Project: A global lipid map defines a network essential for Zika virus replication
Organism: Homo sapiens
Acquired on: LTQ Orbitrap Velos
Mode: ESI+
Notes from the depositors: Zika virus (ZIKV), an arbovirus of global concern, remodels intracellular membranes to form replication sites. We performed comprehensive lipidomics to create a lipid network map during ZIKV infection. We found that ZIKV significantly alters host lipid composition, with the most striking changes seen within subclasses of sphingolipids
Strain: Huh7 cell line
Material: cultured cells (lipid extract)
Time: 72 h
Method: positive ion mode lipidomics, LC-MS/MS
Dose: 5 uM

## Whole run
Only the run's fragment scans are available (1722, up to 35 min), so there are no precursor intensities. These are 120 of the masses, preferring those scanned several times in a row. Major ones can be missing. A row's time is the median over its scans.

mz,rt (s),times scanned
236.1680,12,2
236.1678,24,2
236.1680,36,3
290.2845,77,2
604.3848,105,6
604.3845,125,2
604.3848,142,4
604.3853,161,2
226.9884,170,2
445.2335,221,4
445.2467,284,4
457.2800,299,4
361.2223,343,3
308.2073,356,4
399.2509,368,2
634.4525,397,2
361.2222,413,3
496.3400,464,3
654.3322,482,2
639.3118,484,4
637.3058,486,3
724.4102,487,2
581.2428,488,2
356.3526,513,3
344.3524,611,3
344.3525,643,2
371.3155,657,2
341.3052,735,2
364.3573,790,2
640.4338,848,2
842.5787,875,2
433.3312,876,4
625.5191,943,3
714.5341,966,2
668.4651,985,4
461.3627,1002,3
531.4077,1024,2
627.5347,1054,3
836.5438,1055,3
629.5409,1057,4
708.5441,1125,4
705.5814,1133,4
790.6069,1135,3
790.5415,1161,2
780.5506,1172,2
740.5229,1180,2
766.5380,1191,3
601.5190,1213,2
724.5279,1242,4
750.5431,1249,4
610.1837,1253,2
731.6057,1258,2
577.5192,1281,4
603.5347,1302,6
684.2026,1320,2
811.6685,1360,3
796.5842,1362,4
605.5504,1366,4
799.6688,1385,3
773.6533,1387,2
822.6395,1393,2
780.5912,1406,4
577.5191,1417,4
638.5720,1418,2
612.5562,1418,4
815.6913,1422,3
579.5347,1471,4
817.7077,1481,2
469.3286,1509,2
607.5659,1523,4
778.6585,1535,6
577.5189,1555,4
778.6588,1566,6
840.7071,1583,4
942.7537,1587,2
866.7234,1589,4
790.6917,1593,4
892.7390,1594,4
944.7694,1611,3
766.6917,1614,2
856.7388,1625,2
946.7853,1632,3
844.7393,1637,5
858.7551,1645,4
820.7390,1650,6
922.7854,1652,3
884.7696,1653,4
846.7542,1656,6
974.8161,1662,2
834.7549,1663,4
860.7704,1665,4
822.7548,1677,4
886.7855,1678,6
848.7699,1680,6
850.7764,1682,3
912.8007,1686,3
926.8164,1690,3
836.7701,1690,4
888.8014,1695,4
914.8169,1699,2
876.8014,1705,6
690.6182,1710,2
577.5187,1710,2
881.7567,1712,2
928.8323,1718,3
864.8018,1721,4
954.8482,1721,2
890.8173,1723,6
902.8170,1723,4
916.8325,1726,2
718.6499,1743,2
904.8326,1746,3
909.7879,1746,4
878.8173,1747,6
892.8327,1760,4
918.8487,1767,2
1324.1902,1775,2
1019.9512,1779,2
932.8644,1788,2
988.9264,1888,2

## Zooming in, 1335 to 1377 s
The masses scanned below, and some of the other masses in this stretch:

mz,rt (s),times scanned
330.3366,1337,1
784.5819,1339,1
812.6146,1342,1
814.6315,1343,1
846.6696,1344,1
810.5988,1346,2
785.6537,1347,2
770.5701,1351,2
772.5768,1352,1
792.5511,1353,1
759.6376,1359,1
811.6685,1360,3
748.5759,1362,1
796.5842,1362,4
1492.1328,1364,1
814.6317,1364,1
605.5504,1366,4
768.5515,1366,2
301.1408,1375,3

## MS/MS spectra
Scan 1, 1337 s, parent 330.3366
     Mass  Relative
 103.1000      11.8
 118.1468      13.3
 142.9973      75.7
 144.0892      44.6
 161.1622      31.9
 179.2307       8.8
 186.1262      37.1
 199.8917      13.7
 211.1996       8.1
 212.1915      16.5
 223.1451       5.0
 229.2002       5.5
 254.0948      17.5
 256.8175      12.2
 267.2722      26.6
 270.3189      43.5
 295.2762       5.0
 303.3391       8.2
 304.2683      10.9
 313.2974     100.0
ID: Composition C20H44NO2+; not identified further. Some main peaks are unassigned, so the spectrum may be mixed.

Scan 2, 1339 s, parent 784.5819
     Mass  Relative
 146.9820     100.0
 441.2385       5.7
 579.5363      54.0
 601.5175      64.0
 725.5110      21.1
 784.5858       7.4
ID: Best ion formula, uncertain: C42H84NNaO8P+. (p = 0.63).
Assigned peaks: m/z 784.5858 C42H84NNaO8P+ precursor | m/z 725.5110 C39H75NaO8P+ (loss of C3H9N) | m/z 601.5175 C37H70NaO4+ (loss of C5H14NO4P) | m/z 579.5363 C37H71O4+ | m/z 441.2385 C21H39NaO6P+ | m/z 146.9820 C2H5NaO4P+

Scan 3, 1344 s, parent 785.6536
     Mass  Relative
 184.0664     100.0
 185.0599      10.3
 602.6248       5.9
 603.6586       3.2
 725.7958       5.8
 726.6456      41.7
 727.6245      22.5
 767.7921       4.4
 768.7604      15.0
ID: Composition C45H90N2O6P+; not identified further. This scan alone may not settle the call.

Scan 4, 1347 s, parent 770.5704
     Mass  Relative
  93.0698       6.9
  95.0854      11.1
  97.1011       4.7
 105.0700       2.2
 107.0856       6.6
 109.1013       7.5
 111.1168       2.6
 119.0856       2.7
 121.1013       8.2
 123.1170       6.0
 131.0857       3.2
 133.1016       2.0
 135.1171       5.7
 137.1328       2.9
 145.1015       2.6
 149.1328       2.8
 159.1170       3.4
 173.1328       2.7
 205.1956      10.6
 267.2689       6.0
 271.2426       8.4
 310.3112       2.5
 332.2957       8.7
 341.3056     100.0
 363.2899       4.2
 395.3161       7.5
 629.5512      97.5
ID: PE 38:3, C43H80NO8P, [M+H]+; phosphatidylethanolamine by its class-specific fragments.
Assigned peaks: m/z 629.5512 C41H73O4+ (loss of C2H8NO4P) | m/z 395.3161 C24H43O4+ | m/z 363.2899 C23H39O3+ | m/z 341.3056 C21H41O3+ | m/z 332.2957 C22H38NO+ | m/z 271.2426 C20H31+ | m/z 267.2689 C18H35O+ | m/z 205.1956 C15H25+ | m/z 135.1171 C10H15+ | m/z 123.1170 C9H15+ | m/z 121.1013 C9H13+ | m/z 109.1013 C8H13+ | m/z 107.0856 C8H11+ | m/z 97.1011 C7H13+ | m/z 95.0854 C7H11+ | m/z 93.0698 C7H9+

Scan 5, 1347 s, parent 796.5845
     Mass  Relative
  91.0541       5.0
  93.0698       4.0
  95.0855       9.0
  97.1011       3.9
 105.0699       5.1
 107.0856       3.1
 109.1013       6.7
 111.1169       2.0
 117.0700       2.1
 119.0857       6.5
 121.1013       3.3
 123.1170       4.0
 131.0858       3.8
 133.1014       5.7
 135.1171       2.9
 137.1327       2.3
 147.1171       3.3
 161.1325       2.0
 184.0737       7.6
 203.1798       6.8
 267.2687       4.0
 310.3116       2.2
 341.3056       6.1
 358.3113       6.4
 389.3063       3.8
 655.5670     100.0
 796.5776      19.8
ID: Composition C45H83NO8P+; not identified further. (p = 0.99).
Assigned peaks: m/z 796.5776 C45H83NO8P+ precursor | m/z 655.5670 C43H75O4+ (loss of C2H8NO4P) | m/z 358.3113 C24H40NO+ | m/z 341.3056 C21H41O3+ | m/z 203.1798 C15H23+ | m/z 184.0737 C5H15NO4P+ | m/z 133.1014 C10H13+ | m/z 119.0857 C9H11+ | m/z 109.1013 C8H13+ | m/z 105.0699 C8H9+ | m/z 95.0855 C7H11+ | m/z 91.0541 C7H7+

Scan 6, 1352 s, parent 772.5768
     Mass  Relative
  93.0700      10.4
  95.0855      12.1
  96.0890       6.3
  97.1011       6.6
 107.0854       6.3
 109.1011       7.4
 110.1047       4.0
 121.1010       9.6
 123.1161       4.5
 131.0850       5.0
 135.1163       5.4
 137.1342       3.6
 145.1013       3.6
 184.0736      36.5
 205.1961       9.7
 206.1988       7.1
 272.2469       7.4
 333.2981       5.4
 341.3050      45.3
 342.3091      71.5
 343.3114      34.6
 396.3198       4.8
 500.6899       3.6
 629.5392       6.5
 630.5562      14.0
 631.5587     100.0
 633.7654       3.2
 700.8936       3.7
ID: Best ion formula, uncertain: C43H81NO8P+. What was isolated is the M+2 isotope of that ion. (p = 0.74)

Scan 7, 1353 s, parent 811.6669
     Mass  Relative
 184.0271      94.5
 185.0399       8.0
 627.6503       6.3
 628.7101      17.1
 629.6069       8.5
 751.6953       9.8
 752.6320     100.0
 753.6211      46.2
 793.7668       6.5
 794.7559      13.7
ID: Best ion formula, uncertain: C47H92N2O6P+. This scan alone may not settle the call.

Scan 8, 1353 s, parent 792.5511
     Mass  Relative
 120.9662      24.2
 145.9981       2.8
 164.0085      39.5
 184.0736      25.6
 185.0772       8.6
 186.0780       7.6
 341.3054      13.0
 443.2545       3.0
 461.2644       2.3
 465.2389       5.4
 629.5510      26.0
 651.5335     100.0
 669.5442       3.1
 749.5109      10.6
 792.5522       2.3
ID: Elutes with scan 4, and the two masses fit one molecule, C43H80NO8P, as [M+H]+ there and [M+Na]+ here. So this ion is probably C43H80NNaO8P+.
Assigned peaks: m/z 792.5522 C43H80NNaO8P+ precursor | m/z 749.5109 C41H75NaO8P+ (loss of C2H5N) | m/z 629.5510 C41H73O4+ (loss of C2H7NNaO4P) | m/z 465.2389 C23H39NaO6P+ | m/z 341.3054 C21H41O3+ | m/z 164.0085 C2H8NNaO4P+

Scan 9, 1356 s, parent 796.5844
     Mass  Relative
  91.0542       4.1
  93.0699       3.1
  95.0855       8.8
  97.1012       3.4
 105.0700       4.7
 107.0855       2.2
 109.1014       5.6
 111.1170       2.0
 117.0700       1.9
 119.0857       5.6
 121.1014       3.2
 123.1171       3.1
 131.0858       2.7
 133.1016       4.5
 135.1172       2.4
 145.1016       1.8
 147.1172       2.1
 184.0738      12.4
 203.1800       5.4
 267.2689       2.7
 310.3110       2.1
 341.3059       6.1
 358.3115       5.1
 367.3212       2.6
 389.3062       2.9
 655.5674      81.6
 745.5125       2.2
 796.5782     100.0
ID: The ion is best explained as C45H83NO8P+.
Assigned peaks: m/z 796.5782 C45H83NO8P+ precursor | m/z 655.5674 C43H75O4+ (loss of C2H8NO4P) | m/z 358.3115 C24H40NO+ | m/z 341.3059 C21H41O3+ | m/z 203.1800 C15H23+ | m/z 184.0738 C5H15NO4P+ | m/z 133.1016 C10H13+ | m/z 119.0857 C9H11+ | m/z 109.1014 C8H13+ | m/z 105.0700 C8H9+ | m/z 97.1012 C7H13+ | m/z 95.0855 C7H11+ | m/z 91.0542 C7H7+

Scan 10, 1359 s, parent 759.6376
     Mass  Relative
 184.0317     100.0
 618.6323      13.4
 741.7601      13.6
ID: Likely formula C43H87N2O6P ([M+H]+, ion C43H88N2O6P+). (p = 0.78)

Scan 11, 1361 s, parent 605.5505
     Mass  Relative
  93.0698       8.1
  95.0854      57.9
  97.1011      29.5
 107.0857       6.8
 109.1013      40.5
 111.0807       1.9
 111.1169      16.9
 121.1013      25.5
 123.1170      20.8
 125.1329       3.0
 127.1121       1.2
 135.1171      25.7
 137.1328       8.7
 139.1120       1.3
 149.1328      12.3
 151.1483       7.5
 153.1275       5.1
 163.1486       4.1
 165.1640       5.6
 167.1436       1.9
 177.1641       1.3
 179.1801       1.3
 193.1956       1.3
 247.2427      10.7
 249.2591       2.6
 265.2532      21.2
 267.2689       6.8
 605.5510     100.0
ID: Composition C39H73O4+; not identified further. (p = 0.96).
Assigned peaks: m/z 605.5510 C39H73O4+ precursor | m/z 267.2689 C18H35O+ | m/z 265.2532 C18H33O+ | m/z 247.2427 C18H31+ | m/z 165.1640 C12H21+ | m/z 163.1486 C12H19+ | m/z 153.1275 C10H17O+ | m/z 151.1483 C11H19+ | m/z 149.1328 C11H17+ | m/z 137.1328 C10H17+ | m/z 135.1171 C10H15+ | m/z 125.1329 C9H17+ | m/z 123.1170 C9H15+ | m/z 121.1013 C9H13+ | m/z 111.1169 C8H15+ | m/z 109.1013 C8H13+ | m/z 107.0857 C8H11+ | m/z 97.1011 C7H13+ | m/z 95.0854 C7H11+ | m/z 93.0698 C7H9+

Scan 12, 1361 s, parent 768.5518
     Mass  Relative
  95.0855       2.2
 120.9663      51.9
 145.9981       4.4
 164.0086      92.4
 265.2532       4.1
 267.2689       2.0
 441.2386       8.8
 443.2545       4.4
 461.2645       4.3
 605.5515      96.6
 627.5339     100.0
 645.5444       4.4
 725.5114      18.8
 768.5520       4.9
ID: Lipid PE 36:1 (C41H80NO8P, [M+Na]+); chains and positions are not fixed. (p = 0.97).
Assigned peaks: m/z 768.5520 C41H80NNaO8P+ precursor | m/z 725.5114 C39H75NaO8P+ (loss of C2H5N) | m/z 645.5444 C39H74NaO5+ (loss of C2H6NO3P) | m/z 627.5339 C39H72NaO4+ (loss of C2H8NO4P) | m/z 605.5515 C39H73O4+ (loss of C2H7NNaO4P) | m/z 461.2645 C21H43NaO7P+ | m/z 443.2545 C21H41NaO6P+ | m/z 441.2386 C21H39NaO6P+ | m/z 265.2532 C18H33O+ | m/z 164.0086 C2H8NNaO4P+ | m/z 145.9981 C2H6NNaO3P+

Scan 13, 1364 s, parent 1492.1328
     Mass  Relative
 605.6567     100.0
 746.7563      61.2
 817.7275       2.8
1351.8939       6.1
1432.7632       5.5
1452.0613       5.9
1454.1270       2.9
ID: Best ion formula, uncertain: C82H161N2O16P2+. This ion alone may not settle the call. Some main peaks are unassigned, so the spectrum may be mixed.

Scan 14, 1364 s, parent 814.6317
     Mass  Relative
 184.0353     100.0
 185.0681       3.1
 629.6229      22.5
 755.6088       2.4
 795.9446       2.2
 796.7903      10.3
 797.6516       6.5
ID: Best ion formula, uncertain: C46H89NO8P+. This scan alone may not settle the call.

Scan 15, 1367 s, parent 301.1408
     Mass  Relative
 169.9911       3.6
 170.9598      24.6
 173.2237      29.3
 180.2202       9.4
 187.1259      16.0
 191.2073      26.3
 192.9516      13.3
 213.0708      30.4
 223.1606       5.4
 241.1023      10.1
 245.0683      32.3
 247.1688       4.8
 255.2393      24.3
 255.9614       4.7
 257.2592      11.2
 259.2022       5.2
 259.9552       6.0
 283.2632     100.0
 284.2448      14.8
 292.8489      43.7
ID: Composition C16H22NaO4+; not identified further. This ion alone may not settle the call. Some main peaks are unassigned, so the spectrum may be mixed.

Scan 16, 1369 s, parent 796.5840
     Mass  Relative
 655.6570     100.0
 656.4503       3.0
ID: Best ion formula, uncertain: C45H83NO8P+. Some main peaks are unassigned, so the spectrum may be mixed.

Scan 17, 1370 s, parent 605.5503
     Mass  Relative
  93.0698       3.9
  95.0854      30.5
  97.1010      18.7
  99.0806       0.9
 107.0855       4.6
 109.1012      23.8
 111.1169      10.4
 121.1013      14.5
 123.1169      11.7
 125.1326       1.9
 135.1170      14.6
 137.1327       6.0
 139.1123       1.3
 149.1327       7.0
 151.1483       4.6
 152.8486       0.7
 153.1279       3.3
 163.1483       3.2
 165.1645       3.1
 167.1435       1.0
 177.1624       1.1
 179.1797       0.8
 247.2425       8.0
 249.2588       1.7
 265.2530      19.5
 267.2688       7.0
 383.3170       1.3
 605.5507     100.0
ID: Composition C39H73O4+; not identified further. (p = 0.96).
Assigned peaks: m/z 605.5507 C39H73O4+ precursor | m/z 383.3170 C23H43O4+ | m/z 267.2688 C18H35O+ | m/z 265.2530 C18H33O+ | m/z 249.2588 C18H33+ | m/z 247.2425 C18H31+ | m/z 165.1645 C12H21+ | m/z 163.1483 C12H19+ | m/z 153.1279 C10H17O+ | m/z 151.1483 C11H19+ | m/z 149.1327 C11H17+ | m/z 139.1123 C9H15O+ | m/z 137.1327 C10H17+ | m/z 135.1170 C10H15+ | m/z 125.1326 C9H17+ | m/z 123.1169 C9H15+ | m/z 121.1013 C9H13+ | m/z 111.1169 C8H15+ | m/z 109.1012 C8H13+ | m/z 107.0855 C8H11+ | m/z 97.1010 C7H13+ | m/z 95.0854 C7H11+ | m/z 93.0698 C7H9+

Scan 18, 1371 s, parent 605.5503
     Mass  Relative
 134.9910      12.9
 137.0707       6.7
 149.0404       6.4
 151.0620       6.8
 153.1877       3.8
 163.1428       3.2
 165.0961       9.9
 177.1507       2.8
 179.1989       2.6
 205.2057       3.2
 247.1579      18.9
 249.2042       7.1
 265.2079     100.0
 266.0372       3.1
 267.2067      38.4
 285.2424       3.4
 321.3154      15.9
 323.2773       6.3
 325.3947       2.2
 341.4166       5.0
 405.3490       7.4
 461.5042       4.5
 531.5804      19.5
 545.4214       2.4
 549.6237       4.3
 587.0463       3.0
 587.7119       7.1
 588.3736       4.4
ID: Best ion formula, uncertain: C39H73O4+.

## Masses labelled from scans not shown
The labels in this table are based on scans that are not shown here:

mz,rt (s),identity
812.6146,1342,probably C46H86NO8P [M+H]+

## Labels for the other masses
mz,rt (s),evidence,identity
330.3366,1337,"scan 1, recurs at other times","probably C20H44NO2+ (the spectrum may be mixed) (perhaps background, or a peak's tail)"
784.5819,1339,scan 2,tentatively C42H84NNaO8P+
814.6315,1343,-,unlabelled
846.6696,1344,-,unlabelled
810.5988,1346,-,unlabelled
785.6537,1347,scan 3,probably C45H90N2O6P+
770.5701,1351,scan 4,"PE 38:3, C43H80NO8P [M+H]+"
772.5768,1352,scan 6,perhaps an isotope peak of C43H81NO8P+
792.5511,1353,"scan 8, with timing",probably [M+Na]+ of the molecule that gives 770.5701 (PE 38:3)
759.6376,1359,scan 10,probably C43H87N2O6P [M+H]+
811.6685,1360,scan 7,tentatively C47H92N2O6P+
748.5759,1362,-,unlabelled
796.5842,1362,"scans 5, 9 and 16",C45H83NO8P+
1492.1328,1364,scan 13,tentatively C82H161N2O16P2+ (the spectrum may be mixed)
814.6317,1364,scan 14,tentatively C46H89NO8P+
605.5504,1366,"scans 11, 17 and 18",C39H73O4+
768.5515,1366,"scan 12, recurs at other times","PE 36:1, C41H80NO8P [M+Na]+ (perhaps background, or a peak's tail)"
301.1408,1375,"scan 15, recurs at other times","probably C16H22NaO4+ (the spectrum may be mixed) (perhaps background, or a peak's tail)"

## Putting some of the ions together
- At 1351 s, 2 masses probably come from one molecule, PE 38:3 (C43H80NO8P): 770.5701 [M+H]+ and 792.5511 [M+Na]+.